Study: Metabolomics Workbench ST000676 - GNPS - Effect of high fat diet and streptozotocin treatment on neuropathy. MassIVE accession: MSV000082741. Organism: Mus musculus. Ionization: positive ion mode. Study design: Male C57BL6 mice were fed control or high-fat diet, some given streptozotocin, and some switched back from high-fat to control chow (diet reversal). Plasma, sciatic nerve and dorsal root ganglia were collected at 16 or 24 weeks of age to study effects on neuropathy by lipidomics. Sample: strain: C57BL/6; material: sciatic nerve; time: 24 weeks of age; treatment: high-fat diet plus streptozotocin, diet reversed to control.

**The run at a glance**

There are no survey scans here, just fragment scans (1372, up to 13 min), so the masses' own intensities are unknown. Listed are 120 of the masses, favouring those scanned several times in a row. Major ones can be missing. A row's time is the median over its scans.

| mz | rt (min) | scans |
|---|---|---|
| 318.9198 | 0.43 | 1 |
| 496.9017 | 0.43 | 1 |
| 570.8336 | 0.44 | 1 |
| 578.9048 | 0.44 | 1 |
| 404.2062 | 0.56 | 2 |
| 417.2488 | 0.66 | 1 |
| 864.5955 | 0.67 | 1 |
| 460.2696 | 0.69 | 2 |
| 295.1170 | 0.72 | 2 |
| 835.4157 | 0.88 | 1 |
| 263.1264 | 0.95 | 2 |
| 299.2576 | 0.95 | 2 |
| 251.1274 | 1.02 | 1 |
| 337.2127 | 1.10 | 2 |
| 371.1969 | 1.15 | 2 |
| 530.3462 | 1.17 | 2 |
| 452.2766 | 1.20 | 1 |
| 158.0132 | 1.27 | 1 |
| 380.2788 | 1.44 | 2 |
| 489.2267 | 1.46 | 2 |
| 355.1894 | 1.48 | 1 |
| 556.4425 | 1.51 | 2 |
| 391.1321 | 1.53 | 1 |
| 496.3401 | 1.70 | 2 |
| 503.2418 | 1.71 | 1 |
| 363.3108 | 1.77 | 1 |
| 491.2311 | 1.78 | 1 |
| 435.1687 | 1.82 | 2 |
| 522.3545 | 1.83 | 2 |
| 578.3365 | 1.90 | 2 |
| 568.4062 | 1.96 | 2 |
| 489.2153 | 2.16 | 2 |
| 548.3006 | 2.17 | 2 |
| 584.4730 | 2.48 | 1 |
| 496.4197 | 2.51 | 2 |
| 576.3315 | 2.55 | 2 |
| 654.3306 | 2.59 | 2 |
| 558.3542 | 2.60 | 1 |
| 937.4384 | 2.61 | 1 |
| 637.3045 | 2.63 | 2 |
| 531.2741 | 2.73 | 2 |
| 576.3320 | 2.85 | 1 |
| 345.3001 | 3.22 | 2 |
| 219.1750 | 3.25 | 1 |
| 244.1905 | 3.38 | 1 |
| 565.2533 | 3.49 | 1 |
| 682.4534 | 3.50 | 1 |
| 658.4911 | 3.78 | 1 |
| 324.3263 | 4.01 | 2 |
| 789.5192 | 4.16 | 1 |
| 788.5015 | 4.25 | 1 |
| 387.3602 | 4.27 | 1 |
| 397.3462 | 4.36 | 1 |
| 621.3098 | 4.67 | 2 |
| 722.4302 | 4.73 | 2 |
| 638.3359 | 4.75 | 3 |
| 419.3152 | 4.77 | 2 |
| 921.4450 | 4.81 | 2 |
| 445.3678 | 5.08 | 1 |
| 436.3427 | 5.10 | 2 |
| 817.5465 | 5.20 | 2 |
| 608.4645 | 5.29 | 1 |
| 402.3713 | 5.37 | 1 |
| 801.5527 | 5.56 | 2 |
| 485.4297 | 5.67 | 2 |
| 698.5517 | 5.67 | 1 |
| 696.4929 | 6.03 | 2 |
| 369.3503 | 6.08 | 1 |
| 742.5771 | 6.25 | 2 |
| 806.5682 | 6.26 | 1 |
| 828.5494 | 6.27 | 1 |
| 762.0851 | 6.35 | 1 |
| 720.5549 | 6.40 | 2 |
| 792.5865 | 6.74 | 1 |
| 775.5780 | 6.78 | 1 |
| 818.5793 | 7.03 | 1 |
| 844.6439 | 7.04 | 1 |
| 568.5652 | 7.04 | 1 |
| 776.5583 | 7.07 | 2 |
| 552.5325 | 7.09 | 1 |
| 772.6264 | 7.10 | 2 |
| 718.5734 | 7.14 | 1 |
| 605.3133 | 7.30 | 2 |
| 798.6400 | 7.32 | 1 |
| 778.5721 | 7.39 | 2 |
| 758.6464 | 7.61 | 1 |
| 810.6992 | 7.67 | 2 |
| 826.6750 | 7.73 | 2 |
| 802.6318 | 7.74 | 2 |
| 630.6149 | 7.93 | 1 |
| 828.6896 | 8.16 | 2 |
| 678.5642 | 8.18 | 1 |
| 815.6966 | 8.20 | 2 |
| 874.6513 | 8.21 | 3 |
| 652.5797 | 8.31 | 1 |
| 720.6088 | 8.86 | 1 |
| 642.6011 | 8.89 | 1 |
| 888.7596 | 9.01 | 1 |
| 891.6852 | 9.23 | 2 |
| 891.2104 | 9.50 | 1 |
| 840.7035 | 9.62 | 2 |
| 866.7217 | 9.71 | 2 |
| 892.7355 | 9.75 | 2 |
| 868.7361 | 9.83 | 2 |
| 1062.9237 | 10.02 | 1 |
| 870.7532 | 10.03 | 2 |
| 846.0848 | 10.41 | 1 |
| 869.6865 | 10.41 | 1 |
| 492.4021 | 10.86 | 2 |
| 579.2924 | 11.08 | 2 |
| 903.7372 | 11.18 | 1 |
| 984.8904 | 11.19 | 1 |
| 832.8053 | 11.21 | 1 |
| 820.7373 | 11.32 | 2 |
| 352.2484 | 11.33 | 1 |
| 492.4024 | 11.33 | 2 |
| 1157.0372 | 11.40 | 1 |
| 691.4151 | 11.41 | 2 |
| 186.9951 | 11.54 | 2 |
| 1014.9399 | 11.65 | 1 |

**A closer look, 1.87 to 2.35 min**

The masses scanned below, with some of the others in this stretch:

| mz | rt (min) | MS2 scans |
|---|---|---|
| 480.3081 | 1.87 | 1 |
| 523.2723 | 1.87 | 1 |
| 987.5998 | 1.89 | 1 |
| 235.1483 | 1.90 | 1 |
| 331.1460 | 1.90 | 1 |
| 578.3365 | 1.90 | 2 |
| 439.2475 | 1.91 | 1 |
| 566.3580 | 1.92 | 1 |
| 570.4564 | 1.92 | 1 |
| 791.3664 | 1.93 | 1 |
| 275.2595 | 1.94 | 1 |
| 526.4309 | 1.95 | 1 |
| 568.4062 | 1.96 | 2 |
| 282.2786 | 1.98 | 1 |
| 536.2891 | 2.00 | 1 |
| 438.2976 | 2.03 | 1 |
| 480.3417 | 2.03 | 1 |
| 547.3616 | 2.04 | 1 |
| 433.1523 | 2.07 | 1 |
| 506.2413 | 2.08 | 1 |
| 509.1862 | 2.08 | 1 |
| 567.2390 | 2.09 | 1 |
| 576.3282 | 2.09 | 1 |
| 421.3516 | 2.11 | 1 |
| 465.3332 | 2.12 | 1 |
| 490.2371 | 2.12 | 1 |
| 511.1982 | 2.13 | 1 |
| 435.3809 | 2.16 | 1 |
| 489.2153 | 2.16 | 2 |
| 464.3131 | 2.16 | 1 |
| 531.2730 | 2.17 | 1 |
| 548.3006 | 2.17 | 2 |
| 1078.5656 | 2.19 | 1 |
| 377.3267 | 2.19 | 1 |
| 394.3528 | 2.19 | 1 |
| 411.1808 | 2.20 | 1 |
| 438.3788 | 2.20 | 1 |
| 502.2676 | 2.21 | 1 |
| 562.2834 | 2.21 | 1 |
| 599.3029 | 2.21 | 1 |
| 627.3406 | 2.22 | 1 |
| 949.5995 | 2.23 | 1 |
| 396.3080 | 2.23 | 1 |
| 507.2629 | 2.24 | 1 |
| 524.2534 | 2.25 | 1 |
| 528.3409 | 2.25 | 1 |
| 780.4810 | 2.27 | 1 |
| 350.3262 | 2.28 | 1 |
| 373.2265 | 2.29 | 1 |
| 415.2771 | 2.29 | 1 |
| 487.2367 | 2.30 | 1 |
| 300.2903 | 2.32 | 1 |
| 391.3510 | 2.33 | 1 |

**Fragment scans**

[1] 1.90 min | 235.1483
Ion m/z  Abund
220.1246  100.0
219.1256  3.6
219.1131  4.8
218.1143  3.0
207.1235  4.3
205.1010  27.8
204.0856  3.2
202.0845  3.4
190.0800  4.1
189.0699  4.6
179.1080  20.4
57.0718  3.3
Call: Best ion formula, uncertain: C18H19+. May be an in-source fragment.
Peaks: 205.1010: C16H13+ (C2H6 lost); 220.1246: C17H16+•

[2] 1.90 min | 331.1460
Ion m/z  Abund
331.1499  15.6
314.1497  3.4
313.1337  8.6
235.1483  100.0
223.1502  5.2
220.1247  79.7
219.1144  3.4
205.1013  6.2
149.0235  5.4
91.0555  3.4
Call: Formula candidates: C18H20FN2O3+, score 0.49.

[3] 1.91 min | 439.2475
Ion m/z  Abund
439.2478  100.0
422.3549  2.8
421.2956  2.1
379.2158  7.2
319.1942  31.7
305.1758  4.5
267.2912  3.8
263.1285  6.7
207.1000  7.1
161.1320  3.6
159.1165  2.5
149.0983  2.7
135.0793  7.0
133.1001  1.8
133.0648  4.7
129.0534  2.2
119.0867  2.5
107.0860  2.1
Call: Fragments with one fitting formula: 161.1320 C12H17+, 159.1165 C12H15+, 119.0867 C9H11+, 107.0860 C8H11+.

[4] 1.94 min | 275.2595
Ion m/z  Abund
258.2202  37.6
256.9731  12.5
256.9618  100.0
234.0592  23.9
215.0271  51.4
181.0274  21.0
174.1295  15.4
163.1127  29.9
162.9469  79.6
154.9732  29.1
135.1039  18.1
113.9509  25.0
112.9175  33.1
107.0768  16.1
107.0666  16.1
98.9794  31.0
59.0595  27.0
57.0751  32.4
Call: Fragments with one fitting formula: 59.0595 C2H7N2+.

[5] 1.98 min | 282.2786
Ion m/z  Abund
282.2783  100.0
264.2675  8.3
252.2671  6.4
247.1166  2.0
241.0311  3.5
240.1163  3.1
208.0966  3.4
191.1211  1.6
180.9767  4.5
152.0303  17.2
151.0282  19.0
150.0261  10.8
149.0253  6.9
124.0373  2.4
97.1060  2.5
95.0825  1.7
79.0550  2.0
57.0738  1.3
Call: Best ion formula, uncertain: C18H36NO+.

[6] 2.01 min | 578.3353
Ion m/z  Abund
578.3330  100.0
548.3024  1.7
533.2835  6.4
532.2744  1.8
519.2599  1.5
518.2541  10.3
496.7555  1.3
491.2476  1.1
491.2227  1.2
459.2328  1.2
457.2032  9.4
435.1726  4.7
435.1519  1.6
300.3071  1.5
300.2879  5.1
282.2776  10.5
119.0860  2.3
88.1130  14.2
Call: Fragments with one fitting formula: 119.0860 C9H11+, 88.1130 C5H14N+.

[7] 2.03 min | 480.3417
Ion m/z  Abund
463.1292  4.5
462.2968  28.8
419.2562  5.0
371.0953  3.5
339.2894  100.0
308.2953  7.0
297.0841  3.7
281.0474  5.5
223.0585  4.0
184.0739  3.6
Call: Best ion formula, uncertain: C24H51NO6P+.
Peaks: 308.2953: C20H38NO+; 339.2894: C21H39O3+

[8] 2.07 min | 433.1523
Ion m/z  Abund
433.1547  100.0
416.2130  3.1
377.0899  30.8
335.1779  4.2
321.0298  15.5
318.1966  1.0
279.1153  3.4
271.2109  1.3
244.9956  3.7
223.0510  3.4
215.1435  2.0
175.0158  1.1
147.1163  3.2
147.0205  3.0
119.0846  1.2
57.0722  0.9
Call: Precursor loses C4H8 to 377.0899, H3PO4 to 335.1779. Fragments with one fitting formula: 147.1163 C11H15+.

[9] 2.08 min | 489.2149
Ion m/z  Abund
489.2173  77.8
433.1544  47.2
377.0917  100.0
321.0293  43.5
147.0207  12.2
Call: Best ion formula, uncertain: C23H39O7P2+. Another ion of the same compound would help confirm this.
Peaks: 147.0207: C5H8O3P+; 321.0293: C11H15O7P2+ (C12H24 lost); 377.0917: C15H23O7P2+ (C8H16 lost); 433.1544: C19H31O7P2+ (C4H8 lost); 489.2173: precursor

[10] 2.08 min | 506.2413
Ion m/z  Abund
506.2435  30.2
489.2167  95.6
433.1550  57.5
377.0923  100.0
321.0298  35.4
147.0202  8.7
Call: C23H42NO7P2+; most likely C23H38O7P2 as [M+NH4]+. No structure assigned.
Candidates for C23H38O7P2 [M+NH4]+, with the chance of each: CC(C)(C)c1cc(C(C)(C)C)c(OP2OCC3(CO2)COP(=O)(O)OC3)c(C(C)(C)C)c1 (in silico): 0.18; not listed: 0.82
Peaks: 147.0202: C5H8O3P+; 321.0298: C11H15O7P2+ (C12H27N lost); 377.0923: C15H23O7P2+ (C8H19N lost); 433.1550: C19H31O7P2+ (C4H11N lost); 489.2167: C23H39O7P2+ (NH3 lost); 506.2435: precursor

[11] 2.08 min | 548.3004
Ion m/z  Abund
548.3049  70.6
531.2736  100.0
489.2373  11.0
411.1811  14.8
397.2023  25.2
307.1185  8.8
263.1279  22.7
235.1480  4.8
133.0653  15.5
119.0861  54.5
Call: C33H42NO6+; most likely C33H38O6 as [M+NH4]+. No structure assigned.
Peaks: 119.0861: C9H11+; 133.0653: C9H9O+; 235.1480: C18H19+; 263.1279: C15H19O4+; 307.1185: C16H19O6+; 397.2023: C24H29O5+ (C9H13NO lost); 411.1811: C24H27O6+ (C9H15N lost); 531.2736: C33H39O6+ (NH3 lost); 548.3049: precursor

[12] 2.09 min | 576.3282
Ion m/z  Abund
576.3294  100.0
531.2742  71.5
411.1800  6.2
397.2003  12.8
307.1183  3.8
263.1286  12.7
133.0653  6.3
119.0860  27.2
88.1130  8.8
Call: Formula candidates: C28H51NO9P+, score 0.36. Precursor loses C2H7N to 531.2742. Fragments with one fitting formula: 119.0860 C9H11+, 88.1130 C5H14N+.

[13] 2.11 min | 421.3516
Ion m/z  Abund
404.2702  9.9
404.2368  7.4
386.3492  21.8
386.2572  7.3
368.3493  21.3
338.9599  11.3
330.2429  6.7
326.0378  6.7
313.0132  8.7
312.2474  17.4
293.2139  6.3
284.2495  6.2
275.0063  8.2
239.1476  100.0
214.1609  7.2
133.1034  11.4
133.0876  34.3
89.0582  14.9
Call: C23H49O6+; most likely C23H48O6 as [M+H]+. No structure assigned.

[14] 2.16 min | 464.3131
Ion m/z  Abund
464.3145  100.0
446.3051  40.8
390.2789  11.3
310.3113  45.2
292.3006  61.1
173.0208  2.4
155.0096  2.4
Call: Lipid LPE O-18:2 (C23H46NO6P, [M+H]+); chains and positions are not fixed.
Peaks: 292.3006: C20H38N+ (C3H9O6P lost); 310.3113: C20H40NO+ (C3H7O5P lost); 390.2789: C20H41NO4P+ (C3H6O2 lost); 446.3051: C23H45NO5P+ (H2O lost); 464.3145: precursor

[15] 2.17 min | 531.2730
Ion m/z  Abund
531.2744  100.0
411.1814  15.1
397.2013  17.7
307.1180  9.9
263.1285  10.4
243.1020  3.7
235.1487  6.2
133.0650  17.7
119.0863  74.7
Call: Comes out with scan 11, and the two masses fit one molecule, C33H38O6, as [M+NH4]+ there and [M+H]+ here. The ion is then C33H39O6+.
Peaks: 119.0863: C9H11+; 133.0650: C9H9O+; 235.1487: C18H19+; 243.1020: C15H15O3+; 263.1285: C15H19O4+; 307.1180: C16H19O6+; 397.2013: C24H29O5+ (C9H10O lost); 411.1814: C24H27O6+ (C9H12 lost); 531.2744: precursor

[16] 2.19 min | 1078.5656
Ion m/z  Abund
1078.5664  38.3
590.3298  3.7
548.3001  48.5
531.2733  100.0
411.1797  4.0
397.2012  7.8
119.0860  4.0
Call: Appears at about the same time as scan 11, and the two masses fit one molecule, C33H38O6, as [M+NH4]+ there and [2M+NH4]+ here. That would make the ion C66H80NO12+.

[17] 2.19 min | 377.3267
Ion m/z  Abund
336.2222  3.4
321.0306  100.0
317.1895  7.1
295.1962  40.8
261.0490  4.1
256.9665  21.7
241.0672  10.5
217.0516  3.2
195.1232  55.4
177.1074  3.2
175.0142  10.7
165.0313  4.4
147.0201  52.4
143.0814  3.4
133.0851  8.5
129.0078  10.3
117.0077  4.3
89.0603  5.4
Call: Best ion formula, uncertain: C21H45O5+.

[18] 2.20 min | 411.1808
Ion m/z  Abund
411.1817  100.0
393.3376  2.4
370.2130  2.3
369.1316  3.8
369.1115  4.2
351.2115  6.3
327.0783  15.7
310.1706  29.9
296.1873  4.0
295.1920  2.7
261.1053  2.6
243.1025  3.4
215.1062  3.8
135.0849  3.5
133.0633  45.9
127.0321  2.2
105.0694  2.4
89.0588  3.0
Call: Fragments with one fitting formula: 105.0694 C8H9+, 89.0588 C4H9O2+.

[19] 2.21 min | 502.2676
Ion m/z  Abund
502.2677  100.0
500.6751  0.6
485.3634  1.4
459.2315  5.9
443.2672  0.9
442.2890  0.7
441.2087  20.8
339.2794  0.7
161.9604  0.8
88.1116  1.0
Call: Appears at about the same time as scan 14, and the two masses fit one molecule, C23H46NO6P, as [M+H]+ there and [M+K]+ here. That would make the ion C23H46KNO6P+.

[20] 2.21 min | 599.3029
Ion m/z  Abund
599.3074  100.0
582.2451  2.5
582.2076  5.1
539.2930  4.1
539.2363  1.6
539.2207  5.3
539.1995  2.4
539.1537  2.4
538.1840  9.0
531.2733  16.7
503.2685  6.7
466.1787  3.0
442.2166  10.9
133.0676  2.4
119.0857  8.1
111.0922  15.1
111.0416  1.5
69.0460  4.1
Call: Fragments with one fitting formula: 119.0857 C9H11+, 111.0922 C6H11N2+.

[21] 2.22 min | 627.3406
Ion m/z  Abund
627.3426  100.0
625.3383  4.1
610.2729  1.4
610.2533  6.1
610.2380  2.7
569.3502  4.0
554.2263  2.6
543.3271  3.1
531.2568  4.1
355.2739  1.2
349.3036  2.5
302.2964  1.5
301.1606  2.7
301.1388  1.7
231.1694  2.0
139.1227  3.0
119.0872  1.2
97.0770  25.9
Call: Fragments with one fitting formula: 139.1227 C8H15N2+, 97.0770 C5H9N2+.

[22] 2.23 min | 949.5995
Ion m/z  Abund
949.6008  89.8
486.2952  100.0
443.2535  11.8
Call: Elutes with scan 14, and together they fit one molecule, C23H46NO6P, as [M+H]+ there and [2M+Na]+ here. Tentatively the lipid LPE O-18:2 (C23H46NO6P, [2M+Na]+). Another ion of the same compound would help confirm this.

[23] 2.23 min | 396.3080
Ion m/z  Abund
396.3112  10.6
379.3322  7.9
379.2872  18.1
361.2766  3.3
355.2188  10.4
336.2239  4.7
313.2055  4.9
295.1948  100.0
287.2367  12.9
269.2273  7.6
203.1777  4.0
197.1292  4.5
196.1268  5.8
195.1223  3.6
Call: Composition C23H42NO4+; not identified further. A better scan would help confirm this. Some main peaks are unassigned, so the spectrum may be mixed.

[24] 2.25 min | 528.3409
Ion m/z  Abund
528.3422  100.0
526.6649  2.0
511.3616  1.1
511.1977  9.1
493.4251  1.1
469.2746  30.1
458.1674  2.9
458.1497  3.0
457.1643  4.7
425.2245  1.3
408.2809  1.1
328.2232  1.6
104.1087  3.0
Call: Best ion formula, uncertain: C26H52NNaO6P+. A better scan would help confirm this.

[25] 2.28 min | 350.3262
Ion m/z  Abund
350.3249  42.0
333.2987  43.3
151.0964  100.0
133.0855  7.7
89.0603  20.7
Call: Tentatively 2-[2-(2-tridecoxyethoxy)ethoxy]ethanol, CCCCCCCCCCCCCOCCOCCOCCO or a related isomer (C19H40O4, [M+NH4]+). Likely class: Organooxygen compounds.
Peaks: 151.0964: C6H15O4+ (C13H29N lost); 333.2987: C19H41O4+ (NH3 lost); 350.3249: precursor

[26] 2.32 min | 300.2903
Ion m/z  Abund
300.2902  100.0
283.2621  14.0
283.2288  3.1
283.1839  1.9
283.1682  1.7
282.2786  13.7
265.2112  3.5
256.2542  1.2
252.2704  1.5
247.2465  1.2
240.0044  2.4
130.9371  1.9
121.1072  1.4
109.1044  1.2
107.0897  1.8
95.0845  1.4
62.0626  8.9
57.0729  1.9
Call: Tentatively Palmitoylethanolamide, CCCCCCCCCCCCCCCC(=O)NCCO or a related isomer (C18H37NO2, [M+H]+).
Peaks: 95.0845: C7H11+; 252.2704: C17H34N+ (CH4O2 lost); 282.2786: C18H36NO+ (H2O lost); 283.2621: C18H35O2+ (NH3 lost); 300.2902: precursor

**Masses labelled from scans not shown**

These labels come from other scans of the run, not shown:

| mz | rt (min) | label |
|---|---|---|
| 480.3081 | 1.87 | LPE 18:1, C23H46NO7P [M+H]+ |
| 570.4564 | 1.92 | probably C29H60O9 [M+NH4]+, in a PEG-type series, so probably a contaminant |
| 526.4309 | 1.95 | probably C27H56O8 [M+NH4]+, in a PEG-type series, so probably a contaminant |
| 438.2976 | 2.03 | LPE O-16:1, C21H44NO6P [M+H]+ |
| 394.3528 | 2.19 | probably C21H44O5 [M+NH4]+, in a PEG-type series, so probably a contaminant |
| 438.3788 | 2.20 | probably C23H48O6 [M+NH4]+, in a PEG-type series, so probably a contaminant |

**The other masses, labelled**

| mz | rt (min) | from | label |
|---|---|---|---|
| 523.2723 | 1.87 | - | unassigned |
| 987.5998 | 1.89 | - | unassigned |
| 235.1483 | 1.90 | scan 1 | tentatively C18H19+ |
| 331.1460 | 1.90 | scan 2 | unassigned |
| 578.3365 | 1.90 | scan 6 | unassigned |
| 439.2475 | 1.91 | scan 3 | unassigned |
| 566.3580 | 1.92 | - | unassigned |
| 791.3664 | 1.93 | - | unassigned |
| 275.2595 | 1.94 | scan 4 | unassigned |
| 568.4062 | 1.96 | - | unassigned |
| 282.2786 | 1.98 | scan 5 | tentatively C18H36NO+ |
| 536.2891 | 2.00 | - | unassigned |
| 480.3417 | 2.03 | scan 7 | tentatively C24H51NO6P+ |
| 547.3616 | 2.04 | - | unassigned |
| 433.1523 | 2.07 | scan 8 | unassigned |
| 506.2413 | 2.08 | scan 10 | probably C23H38O7P2 [M+NH4]+ |
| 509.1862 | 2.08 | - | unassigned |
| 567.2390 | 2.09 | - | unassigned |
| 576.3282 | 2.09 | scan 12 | unassigned |
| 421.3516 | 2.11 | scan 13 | probably C23H48O6 [M+H]+ |
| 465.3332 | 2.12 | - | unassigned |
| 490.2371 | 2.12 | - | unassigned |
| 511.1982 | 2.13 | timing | probably [M+Na]+ of the molecule that gives 506.2413 (C23H38O7P2) |
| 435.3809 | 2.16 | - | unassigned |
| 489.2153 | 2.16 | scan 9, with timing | probably [M+H]+ of the molecule that gives 506.2413 (C23H38O7P2) |
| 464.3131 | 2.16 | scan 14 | LPE O-18:2, C23H46NO6P [M+H]+ |
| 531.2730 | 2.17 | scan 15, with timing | probably [M+H]+ of the molecule that gives 548.3006 (C33H38O6) |
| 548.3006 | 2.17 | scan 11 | probably C33H38O6 [M+NH4]+ |
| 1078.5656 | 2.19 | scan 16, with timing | probably [2M+NH4]+ of the molecule that gives 548.3006 (C33H38O6) |
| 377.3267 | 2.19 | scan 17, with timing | probably [M+H]+ of the molecule that gives 394.3528 (C21H44O5), in a PEG-type series, so probably a contaminant |
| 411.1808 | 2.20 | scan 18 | unassigned |
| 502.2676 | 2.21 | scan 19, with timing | probably [M+K]+ of the molecule that gives 464.3131 (LPE O-18:2) |
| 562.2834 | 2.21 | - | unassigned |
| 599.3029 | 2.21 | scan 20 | unassigned |
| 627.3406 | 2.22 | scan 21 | unassigned |
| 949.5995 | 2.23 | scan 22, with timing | probably [2M+Na]+ of the molecule that gives 464.3131 (LPE O-18:2) |
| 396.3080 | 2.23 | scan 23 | probably C23H42NO4+ (the spectrum may be mixed) |
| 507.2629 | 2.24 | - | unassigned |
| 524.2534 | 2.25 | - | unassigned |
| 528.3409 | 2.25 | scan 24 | tentatively C26H52NNaO6P+ |
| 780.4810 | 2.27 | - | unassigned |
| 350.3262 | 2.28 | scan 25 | tentatively 2-[2-(2-tridecoxyethoxy)ethoxy]ethanol or an isomer, C19H40O4 [M+NH4]+, usually a lab contaminant |
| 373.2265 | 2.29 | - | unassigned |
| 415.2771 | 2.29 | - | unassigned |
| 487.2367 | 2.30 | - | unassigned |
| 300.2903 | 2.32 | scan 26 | tentatively Palmitoylethanolamide or an isomer, C18H37NO2 [M+H]+ |
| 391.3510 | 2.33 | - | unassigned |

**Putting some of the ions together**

- At 2.08 min, 3 masses probably come from one molecule, C23H38O7P2: 506.2413 [M+NH4]+, 489.2153 [M+H]+ and 511.1982 [M+Na]+.
- At 2.16 min, 3 masses probably come from one molecule, LPE O-18:2 (C23H46NO6P): 464.3131 [M+H]+, 502.2676 [M+K]+ and 949.5995 [2M+Na]+.
- At 2.17 min, 3 masses probably come from one molecule, C33H38O6: 548.3006 [M+NH4]+, 531.2730 [M+H]+ and 1078.5656 [2M+NH4]+.
- At 2.19 min, 2 masses probably come from one molecule, C21H44O5, in a PEG-type series, so probably a contaminant: 394.3528 [M+NH4]+ and 377.3267 [M+H]+.